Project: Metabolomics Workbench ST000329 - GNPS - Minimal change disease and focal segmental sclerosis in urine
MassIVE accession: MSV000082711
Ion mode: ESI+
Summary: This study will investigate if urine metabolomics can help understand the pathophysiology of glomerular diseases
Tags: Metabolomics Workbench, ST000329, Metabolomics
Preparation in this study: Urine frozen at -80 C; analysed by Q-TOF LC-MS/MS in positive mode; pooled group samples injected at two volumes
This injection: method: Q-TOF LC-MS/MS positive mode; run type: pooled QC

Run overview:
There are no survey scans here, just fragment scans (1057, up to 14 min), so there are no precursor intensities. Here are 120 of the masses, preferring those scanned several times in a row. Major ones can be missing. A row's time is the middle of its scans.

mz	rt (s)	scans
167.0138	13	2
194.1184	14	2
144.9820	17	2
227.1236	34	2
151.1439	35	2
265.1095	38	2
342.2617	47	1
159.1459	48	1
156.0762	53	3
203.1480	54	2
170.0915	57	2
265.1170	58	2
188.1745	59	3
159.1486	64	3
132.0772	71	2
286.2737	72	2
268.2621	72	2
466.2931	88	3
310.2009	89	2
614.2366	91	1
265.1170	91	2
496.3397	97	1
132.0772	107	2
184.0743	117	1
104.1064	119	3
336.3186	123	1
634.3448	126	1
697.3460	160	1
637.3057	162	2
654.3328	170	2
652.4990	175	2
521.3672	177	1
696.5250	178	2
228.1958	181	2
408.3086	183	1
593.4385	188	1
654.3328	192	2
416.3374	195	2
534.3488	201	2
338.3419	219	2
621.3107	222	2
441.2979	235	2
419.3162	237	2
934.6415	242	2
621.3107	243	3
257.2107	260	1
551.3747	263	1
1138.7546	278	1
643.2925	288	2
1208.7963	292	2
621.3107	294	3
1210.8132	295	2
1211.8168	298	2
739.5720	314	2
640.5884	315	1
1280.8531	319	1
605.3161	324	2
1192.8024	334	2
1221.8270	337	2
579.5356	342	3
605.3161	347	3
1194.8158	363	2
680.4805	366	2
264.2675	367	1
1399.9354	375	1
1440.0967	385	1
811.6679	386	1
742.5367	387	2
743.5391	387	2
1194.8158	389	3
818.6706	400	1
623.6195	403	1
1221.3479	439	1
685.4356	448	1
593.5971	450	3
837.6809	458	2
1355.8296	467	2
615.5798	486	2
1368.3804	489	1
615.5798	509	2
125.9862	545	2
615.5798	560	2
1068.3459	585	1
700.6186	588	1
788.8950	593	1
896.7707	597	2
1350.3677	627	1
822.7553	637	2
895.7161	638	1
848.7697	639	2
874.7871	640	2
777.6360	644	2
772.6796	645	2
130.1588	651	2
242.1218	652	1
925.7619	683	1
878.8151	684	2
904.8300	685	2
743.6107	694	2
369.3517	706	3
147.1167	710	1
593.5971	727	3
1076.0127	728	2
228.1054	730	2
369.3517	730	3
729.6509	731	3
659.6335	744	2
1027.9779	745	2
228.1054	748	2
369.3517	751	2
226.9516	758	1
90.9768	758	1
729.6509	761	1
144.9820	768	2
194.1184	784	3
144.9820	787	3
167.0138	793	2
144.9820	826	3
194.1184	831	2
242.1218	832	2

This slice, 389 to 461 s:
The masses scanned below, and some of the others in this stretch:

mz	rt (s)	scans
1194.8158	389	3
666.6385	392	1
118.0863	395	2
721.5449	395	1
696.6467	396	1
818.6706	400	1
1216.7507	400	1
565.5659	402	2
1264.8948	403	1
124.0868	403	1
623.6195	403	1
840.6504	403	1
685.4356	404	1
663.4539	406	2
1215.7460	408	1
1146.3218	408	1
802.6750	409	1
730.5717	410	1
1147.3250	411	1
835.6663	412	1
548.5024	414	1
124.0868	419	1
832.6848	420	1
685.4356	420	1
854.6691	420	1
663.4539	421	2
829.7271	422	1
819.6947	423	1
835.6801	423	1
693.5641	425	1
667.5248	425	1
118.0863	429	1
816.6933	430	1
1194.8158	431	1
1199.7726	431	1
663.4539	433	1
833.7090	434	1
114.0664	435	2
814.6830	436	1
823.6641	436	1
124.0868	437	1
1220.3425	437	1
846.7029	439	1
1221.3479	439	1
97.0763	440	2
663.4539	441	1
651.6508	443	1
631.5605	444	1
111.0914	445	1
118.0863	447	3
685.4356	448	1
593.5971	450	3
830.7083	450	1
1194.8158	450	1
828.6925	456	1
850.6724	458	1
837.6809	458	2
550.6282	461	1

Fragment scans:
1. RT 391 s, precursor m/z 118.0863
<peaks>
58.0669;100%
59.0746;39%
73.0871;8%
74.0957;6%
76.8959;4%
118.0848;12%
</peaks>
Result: Ion formula C5H12NO2+; adduct and structure open. Some main peaks are unassigned, so the spectrum may be mixed.

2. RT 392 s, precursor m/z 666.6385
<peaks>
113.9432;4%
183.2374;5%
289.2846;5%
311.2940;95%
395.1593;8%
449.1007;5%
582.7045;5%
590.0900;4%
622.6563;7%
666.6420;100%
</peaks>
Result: Tentative composition C42H84NO4+.
Annotated peaks: m/z 311.2940 C20H39O2+ | m/z 666.6420 C42H84NO4+ precursor

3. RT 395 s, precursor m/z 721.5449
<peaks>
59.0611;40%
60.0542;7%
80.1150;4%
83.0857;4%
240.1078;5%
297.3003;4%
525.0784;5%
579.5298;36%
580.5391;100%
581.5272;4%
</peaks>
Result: Tentative composition C38H78N2O8P+. A better scan would help confirm this.
Annotated peaks: m/z 59.0611 C2H7N2+ | m/z 83.0857 C6H11+ | m/z 579.5298 C37H71O4+ (CH7N2O4P lost)

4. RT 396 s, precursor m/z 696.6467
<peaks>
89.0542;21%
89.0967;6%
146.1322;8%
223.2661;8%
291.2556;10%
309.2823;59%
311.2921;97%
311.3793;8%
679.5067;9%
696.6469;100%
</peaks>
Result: Tentative composition C43H86NO5+.
Annotated peaks: m/z 89.0967 C5H13O+ | m/z 311.2921 C20H39O2+ | m/z 696.6469 C43H86NO5+ precursor

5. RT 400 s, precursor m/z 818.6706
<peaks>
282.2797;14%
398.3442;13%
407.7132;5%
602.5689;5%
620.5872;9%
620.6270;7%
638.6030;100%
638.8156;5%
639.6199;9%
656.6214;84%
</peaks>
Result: Ion C46H92NO10+, likely [M+H]+ of C46H91NO10; structure open.
Annotated peaks: m/z 282.2797 C18H36NO+ | m/z 602.5689 C36H76NO5+ | m/z 620.6270 C41H82NO2+ (C5H10O8 lost) | m/z 638.6030 C40H80NO4+ (C6H12O6 lost) | m/z 656.6214 C40H82NO5+ (C6H10O5 lost)

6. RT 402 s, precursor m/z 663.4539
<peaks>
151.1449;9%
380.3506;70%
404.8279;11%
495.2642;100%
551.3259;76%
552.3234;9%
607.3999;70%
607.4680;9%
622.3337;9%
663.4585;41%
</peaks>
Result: [M+H]+ of C42H63O4P; a weak lead is Tris(2,4-di-tert-butylphenyl)phosphate, CC(C)(C)c1ccc(OP(=O)(Oc2ccc(C(C)(C)C)cc2C(C)(C)C)Oc2ccc(C(C)(C)C)cc2C(C)(C)C)c(C(C)(C)C)c1 or something close to it. Likely class: Organic phosphoric acids and derivatives.
Possible structures for C42H63O4P [M+H]+ (probability): Tris(2,4-di-tert-butylphenyl)phosphate, CC(C)(C)c1ccc(OP(=O)(Oc2ccc(C(C)(C)C)cc2C(C)(C)C)Oc2ccc(C(C)(C)C)cc2C(C)(C)C)c(C(C)(C)C)c1 (43%) | tris(2,5-ditert-butylphenyl) phosphate, CC(C)(C)c1ccc(C(C)(C)C)c(OP(=O)(Oc2cc(C(C)(C)C)ccc2C(C)(C)C)Oc2cc(C(C)(C)C)ccc2C(C)(C)C)c1 (3%) | something else (54%)
Annotated peaks: m/z 495.2642 C30H40O4P+ (C12H24 lost) | m/z 551.3259 C34H48O4P+ (C8H16 lost) | m/z 663.4585 C42H64O4P+ precursor

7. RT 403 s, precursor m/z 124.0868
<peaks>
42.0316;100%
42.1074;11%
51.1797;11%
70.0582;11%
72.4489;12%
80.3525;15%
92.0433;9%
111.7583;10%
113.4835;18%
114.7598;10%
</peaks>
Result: Ion C6H10N3+, likely [M+H]+ of C6H9N3; structure open. Some main peaks are unassigned, so the spectrum may be mixed.

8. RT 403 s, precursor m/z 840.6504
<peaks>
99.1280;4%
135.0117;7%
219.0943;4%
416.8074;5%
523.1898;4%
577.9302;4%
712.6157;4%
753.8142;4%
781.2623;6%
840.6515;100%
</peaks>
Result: Appears at about the same time as scan 5, and together they fit one molecule, C46H91NO10, as [M+H]+ there and [M+Na]+ here. The ion is then C46H91NNaO10+.

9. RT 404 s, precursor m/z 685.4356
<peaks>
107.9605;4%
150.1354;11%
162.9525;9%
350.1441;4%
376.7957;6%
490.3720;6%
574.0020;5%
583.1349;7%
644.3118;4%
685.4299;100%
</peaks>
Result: Ion formula C42H63NaO4P+; adduct and structure open. Another ion of the same compound would help confirm this.

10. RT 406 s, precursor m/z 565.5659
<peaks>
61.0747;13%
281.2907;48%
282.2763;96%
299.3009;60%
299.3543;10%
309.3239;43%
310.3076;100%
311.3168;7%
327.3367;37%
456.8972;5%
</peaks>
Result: [M+H]+ of C36H72N2O2; a weak lead is N-[2-(hexadecanoylamino)ethyl]octadecanamide, CCCCCCCCCCCCCCCCCC(=O)NCCNC(=O)CCCCCCCCCCCCCCC or something close to it.
Possible structures for C36H72N2O2 [M+H]+ (probability): N-[2-(hexadecanoylamino)ethyl]octadecanamide, CCCCCCCCCCCCCCCCCC(=O)NCCNC(=O)CCCCCCCCCCCCCCC (42%) | something else (58%)
Annotated peaks: m/z 61.0747 C2H9N2+ | m/z 282.2763 C18H36NO+ | m/z 309.3239 C20H41N2+ | m/z 310.3076 C20H40NO+ | m/z 327.3367 C20H43N2O+

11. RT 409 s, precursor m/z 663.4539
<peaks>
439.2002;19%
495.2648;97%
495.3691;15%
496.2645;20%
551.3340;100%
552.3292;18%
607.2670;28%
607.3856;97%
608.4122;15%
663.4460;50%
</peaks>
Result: Ion formula C42H64O4P+; adduct and structure open.
Annotated peaks: m/z 439.2002 C26H32O4P+ | m/z 495.2648 C30H40O4P+ (C12H24 lost) | m/z 607.3856 C38H56O4P+ (C4H8 lost) | m/z 663.4460 C42H64O4P+ precursor

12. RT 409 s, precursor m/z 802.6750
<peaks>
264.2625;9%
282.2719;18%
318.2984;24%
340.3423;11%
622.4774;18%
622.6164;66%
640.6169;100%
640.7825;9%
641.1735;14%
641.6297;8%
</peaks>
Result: Likely the lipid HexCer 40:0;O3 (C46H91NO9, [M+H]+).

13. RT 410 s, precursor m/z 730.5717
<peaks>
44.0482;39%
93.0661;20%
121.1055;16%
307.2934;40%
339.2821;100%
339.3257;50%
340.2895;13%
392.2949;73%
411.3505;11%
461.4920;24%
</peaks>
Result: Ion formula C41H81NO7P+; adduct and structure open. Likely class: Glycerophospholipids.
Annotated peaks: m/z 44.0482 C2H6N+ | m/z 339.3257 C22H43O2+ | m/z 392.2949 C27H38NO+

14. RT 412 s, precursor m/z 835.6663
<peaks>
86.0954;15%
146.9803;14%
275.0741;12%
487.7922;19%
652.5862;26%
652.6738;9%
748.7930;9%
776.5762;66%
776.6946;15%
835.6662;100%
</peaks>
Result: Tentative composition C47H93N2NaO6P+. A better scan would help confirm this.

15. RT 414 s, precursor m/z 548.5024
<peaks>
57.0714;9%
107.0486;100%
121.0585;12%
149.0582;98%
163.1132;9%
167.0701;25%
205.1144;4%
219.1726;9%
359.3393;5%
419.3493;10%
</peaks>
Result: [M+NH4]+ of C35H62O3; probably Irganox 1076, CCCCCCCCCCCCCCCCCCOC(=O)CCc1cc(C(C)(C)C)c(O)c(C(C)(C)C)c1 or a near isomer. Likely class: Fatty Acyls.
Annotated peaks: m/z 107.0486 C7H7O+ | m/z 149.0582 C9H9O2+ | m/z 167.0701 C9H11O3+ | m/z 219.1726 C15H23O+ | m/z 419.3493 C27H47O3+ (C8H19N lost)

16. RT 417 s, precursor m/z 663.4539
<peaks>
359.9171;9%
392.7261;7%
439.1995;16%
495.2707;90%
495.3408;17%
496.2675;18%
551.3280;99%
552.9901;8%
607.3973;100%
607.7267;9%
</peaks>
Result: Ion formula C42H64O4P+; adduct and structure open. A better scan would help confirm this.

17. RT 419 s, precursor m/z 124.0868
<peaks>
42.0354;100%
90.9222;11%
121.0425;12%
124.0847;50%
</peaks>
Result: Ion formula C6H10N3+; adduct and structure open. A better scan would help confirm this. Some main peaks are unassigned, so the spectrum may be mixed.

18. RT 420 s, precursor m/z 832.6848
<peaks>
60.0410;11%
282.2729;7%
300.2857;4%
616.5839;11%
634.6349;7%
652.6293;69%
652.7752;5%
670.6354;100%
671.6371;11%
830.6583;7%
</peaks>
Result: Ion C47H94NO10+, likely [M+H]+ of C47H93NO10; structure open. Likely class: Sphingolipids.
Annotated peaks: m/z 616.5839 C37H78NO5+ | m/z 670.6354 C41H84NO5+ (C6H10O5 lost)

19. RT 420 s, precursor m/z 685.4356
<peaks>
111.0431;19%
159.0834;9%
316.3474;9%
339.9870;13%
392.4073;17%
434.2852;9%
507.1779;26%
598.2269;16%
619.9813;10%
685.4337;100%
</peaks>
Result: Tentative composition C42H63NaO4P+. Another ion of the same compound would help confirm this.

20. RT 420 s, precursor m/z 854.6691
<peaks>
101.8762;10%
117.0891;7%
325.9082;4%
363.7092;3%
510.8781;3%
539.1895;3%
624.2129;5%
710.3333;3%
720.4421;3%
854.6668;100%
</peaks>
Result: Elutes with scan 18, and the two masses fit one molecule, C47H93NO10, as [M+H]+ there and [M+Na]+ here. The ion is then C47H93NNaO10+.

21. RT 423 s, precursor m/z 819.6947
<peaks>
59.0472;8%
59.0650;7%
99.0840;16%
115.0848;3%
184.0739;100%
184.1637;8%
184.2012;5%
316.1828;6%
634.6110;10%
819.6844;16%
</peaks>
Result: Likely the lipid PC O-38:1 (C46H92NO7P, [M+NH4]+).
Annotated peaks: m/z 634.6110 C41H80NO3+ | m/z 819.6844 C46H96N2O7P+ precursor

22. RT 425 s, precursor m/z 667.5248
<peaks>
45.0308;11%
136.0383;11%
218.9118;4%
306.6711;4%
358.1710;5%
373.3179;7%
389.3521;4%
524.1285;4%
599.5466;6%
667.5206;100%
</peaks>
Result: Tentative composition C41H72NaO5+. Another ion of the same compound would help confirm this.

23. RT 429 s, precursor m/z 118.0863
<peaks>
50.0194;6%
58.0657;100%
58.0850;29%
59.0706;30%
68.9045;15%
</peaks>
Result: Ion formula C5H12NO2+; adduct and structure open.
Annotated peaks: m/z 58.0657 C3H8N+ (C2H4O2 lost)

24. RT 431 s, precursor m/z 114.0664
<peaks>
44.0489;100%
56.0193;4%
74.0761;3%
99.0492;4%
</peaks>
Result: Ion C4H8N3O+, likely [M+H]+ of C4H7N3O; structure open.
Possible structures for C4H7N3O [M+H]+ (probability): Creatinine, CN1CC(=O)NC1=N (48%) | 5-methyl-2,5-dihydro-1H-1,2,4-triazin-6-one, CC1N=CNNC1=O (3%) | something else (49%)
Annotated peaks: m/z 44.0489 C2H6N+ (C2H2N2O lost)

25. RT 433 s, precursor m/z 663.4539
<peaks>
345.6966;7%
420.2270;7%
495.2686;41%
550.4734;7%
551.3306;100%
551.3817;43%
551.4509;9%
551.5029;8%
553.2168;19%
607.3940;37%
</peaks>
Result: Ion C42H64O4P+, likely [M+H]+ of C42H63O4P; structure open.
Possible structures for C42H63O4P [M+H]+ (probability): Tris(2,4-di-tert-butylphenyl)phosphate, CC(C)(C)c1ccc(OP(=O)(Oc2ccc(C(C)(C)C)cc2C(C)(C)C)Oc2ccc(C(C)(C)C)cc2C(C)(C)C)c(C(C)(C)C)c1 (22%) | tris(2,5-ditert-butylphenyl) phosphate, CC(C)(C)c1ccc(C(C)(C)C)c(OP(=O)(Oc2cc(C(C)(C)C)ccc2C(C)(C)C)Oc2cc(C(C)(C)C)ccc2C(C)(C)C)c1 (4%) | something else (74%)
Annotated peaks: m/z 551.3306 C34H48O4P+ (C8H16 lost)

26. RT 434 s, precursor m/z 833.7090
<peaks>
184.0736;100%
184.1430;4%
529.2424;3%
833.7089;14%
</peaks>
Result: Likely the lipid SM 42:0;O3 (C47H97N2O7P, [M+H]+).

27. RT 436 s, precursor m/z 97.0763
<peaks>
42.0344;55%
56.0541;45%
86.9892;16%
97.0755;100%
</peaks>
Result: Ion C5H9N2+, likely [M+H]+ of C5H8N2; structure open.

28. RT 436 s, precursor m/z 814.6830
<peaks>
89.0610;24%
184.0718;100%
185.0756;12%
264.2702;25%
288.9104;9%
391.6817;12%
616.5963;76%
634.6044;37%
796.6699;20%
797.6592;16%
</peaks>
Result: Mass differences fit NH3 to 797.6592, H2O to 796.6699. Formula: undetermined. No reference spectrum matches.

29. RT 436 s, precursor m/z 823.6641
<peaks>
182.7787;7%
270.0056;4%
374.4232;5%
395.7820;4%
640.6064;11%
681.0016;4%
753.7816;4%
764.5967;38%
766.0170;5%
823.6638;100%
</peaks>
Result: Tentatively the lipid SM 41:1;O2 (C46H93N2O6P, [M+Na]+).

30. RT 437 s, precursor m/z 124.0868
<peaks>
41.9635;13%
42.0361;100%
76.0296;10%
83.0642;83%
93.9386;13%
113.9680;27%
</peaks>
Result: Tentative composition C6H10N3+. Some main peaks are unassigned, so the spectrum may be mixed.

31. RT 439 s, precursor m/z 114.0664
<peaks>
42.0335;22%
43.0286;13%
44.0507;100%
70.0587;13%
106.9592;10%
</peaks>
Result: [M+H]+ of C4H7N3O; a weak lead is Creatinine, CN1CC(=O)NC1=N or something close to it.
Possible structures for C4H7N3O [M+H]+ (probability): Creatinine, CN1CC(=O)NC1=N (34%) | something else (66%)
Annotated peaks: m/z 42.0335 C2H4N+ (C2H4N2O lost) | m/z 44.0507 C2H6N+ (C2H2N2O lost)

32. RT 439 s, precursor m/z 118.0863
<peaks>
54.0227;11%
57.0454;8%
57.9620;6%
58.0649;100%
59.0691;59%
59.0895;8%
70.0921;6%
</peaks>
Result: Ion formula C5H12NO2+; adduct and structure open.
Annotated peaks: m/z 58.0649 C3H8N+ (C2H4O2 lost)

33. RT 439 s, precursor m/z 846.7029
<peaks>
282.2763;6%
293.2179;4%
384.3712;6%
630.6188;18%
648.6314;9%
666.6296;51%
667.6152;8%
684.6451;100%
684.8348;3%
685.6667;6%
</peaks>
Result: Ion C48H96NO10+, likely [M+H]+ of C48H95NO10; structure open. Likely class: Sphingolipids.
Annotated peaks: m/z 282.2763 C18H36NO+ | m/z 648.6314 C42H82NO3+ (C6H14O7 lost) | m/z 667.6152 C42H83O5+ (C6H13NO5 lost) | m/z 684.6451 C42H86NO5+ (C6H10O5 lost) | m/z 685.6667 C43H89O5+ (C5H7NO5 lost)

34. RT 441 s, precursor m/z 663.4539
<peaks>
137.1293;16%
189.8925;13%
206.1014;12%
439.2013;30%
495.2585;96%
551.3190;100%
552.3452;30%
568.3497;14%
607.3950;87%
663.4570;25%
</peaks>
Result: Ion formula C42H64O4P+; adduct and structure open. A better scan would help confirm this. Some main peaks are unassigned, so the spectrum may be mixed.

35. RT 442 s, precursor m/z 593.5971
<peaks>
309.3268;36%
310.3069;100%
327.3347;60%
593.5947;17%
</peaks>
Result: [M+H]+ of C38H76N2O2; a weak lead is CCCCCCCCCCCCCCCCCC(=O)NCCNC(=O)CCCCCCCCCCCCCCCCC or something close to it. Likely class: Fatty Acyls.
Possible structures for C38H76N2O2 [M+H]+ (probability): CCCCCCCCCCCCCCCCCC(=O)NCCNC(=O)CCCCCCCCCCCCCCCCC (43%) | something else (57%)
Annotated peaks: m/z 309.3268 C20H41N2+ | m/z 310.3069 C20H40NO+ | m/z 327.3347 C20H43N2O+ | m/z 593.5947 C38H77N2O2+ precursor

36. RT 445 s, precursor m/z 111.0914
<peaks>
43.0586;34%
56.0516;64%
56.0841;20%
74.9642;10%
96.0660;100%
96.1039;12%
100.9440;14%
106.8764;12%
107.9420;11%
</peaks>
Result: Tentative composition C6H11N2+. Some main peaks are unassigned, so the spectrum may be mixed.

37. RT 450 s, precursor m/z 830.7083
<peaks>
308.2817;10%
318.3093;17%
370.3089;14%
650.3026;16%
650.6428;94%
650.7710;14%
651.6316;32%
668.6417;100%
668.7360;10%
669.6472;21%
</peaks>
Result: Tentative composition C48H96NO9+.
Annotated peaks: m/z 370.3089 C25H40NO+ | m/z 650.6428 C42H84NO3+ (C6H12O6 lost) | m/z 651.6316 C42H83O4+ (C6H13NO5 lost)

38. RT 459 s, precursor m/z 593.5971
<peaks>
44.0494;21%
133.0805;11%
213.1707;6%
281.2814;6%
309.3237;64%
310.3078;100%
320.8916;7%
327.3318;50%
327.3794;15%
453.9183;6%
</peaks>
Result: Ion C38H77N2O2+, likely [M+H]+ of C38H76N2O2; structure open. Likely class: Fatty Acyls.
Possible structures for C38H76N2O2 [M+H]+ (probability): CCCCCCCCCCCCCCCCCC(=O)NCCNC(=O)CCCCCCCCCCCCCCCCC (38%) | something else (62%)
Annotated peaks: m/z 44.0494 C2H6N+ | m/z 281.2814 C19H37O+ | m/z 309.3237 C20H41N2+ | m/z 310.3078 C20H40NO+

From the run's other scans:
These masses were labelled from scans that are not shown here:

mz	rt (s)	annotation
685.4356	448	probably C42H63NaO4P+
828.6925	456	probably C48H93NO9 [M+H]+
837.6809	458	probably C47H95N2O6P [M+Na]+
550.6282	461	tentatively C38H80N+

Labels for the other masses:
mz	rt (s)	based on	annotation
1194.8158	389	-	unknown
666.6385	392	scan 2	tentatively C42H84NO4+
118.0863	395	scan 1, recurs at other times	probably C5H12NO2+ (the spectrum may be mixed) (perhaps background, or a peak's tail)
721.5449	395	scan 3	tentatively C38H78N2O8P+
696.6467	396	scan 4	tentatively C43H86NO5+
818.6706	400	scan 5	probably C46H91NO10 [M+H]+
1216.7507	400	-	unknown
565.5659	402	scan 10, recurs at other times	tentatively N-[2-(hexadecanoylamino)ethyl]octadecanamide or an isomer, C36H72N2O2 [M+H]+, usually a lab contaminant (perhaps background, or a peak's tail)
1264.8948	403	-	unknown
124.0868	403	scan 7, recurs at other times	probably C6H9N3 [M+H]+ (the spectrum may be mixed) (perhaps background, or a peak's tail)
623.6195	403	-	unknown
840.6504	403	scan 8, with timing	probably [M+Na]+ of the molecule that gives 818.6706 (C46H91NO10)
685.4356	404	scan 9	probably C42H63NaO4P+
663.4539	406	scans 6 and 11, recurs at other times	tentatively Tris(2,4-di-tert-butylphenyl)phosphate or an isomer, C42H63O4P [M+H]+, usually a lab contaminant (perhaps background, or a peak's tail)
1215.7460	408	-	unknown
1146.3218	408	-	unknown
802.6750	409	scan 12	likely HexCer 40:0;O3, C46H91NO9 [M+H]+
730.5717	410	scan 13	C41H81NO7P+
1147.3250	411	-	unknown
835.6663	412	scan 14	tentatively C47H93N2NaO6P+
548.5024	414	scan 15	likely Irganox 1076 or an isomer, C35H62O3 [M+NH4]+, usually a lab contaminant
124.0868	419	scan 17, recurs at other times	probably C6H10N3+ (the spectrum may be mixed) (perhaps background, or a peak's tail)
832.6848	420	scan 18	probably C47H93NO10 [M+H]+
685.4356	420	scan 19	tentatively C42H63NaO4P+
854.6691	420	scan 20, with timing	probably [M+Na]+ of the molecule that gives 832.6848 (C47H93NO10)
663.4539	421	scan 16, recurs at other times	probably C42H64O4P+ (perhaps background, or a peak's tail)
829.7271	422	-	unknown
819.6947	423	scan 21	likely PC O-38:1, C46H92NO7P [M+NH4]+
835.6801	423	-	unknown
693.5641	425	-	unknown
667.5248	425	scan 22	tentatively C41H72NaO5+
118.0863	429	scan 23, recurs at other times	C5H12NO2+ (perhaps background, or a peak's tail)
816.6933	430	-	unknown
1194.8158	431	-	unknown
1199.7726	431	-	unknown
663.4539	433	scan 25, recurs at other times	probably C42H63O4P [M+H]+ (perhaps background, or a peak's tail)
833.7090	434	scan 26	likely SM 42:0;O3, C47H97N2O7P [M+H]+
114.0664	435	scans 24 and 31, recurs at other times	tentatively Creatinine or an isomer, C4H7N3O [M+H]+ (perhaps background, or a peak's tail)
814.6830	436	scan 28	unknown
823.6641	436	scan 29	tentatively SM 41:1;O2, C46H93N2O6P [M+Na]+
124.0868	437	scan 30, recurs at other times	tentatively C6H10N3+ (the spectrum may be mixed) (perhaps background, or a peak's tail)
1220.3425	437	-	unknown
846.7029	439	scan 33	probably C48H95NO10 [M+H]+
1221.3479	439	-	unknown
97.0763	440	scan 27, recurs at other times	probably C5H8N2 [M+H]+ (perhaps background, or a peak's tail)
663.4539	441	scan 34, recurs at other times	probably C42H64O4P+ (the spectrum may be mixed) (perhaps background, or a peak's tail)
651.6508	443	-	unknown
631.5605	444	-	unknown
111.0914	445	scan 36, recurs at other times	tentatively C6H11N2+ (the spectrum may be mixed) (perhaps background, or a peak's tail)
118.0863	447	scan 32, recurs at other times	C5H12NO2+ (perhaps background, or a peak's tail)
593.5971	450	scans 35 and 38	tentatively CCCCCCCCCCCCCCCCCC(=O)NCCNC(=O)CCCCCCCCCCCCCCCCC or an isomer, C38H76N2O2 [M+H]+, usually a lab contaminant
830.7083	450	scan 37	tentatively C48H96NO9+
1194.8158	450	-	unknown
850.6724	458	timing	probably [M+Na]+ of the molecule that gives 828.6925 (C48H93NO9)

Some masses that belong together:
- At 400 s, 2 masses probably come from one molecule, C46H91NO10: 818.6706 [M+H]+ and 840.6504 [M+Na]+.
- At 420 s, 2 masses probably come from one molecule, C47H93NO10: 832.6848 [M+H]+ and 854.6691 [M+Na]+.
- At 456 s, 2 masses probably come from one molecule, C48H93NO9: 828.6925 [M+H]+ and 850.6724 [M+Na]+.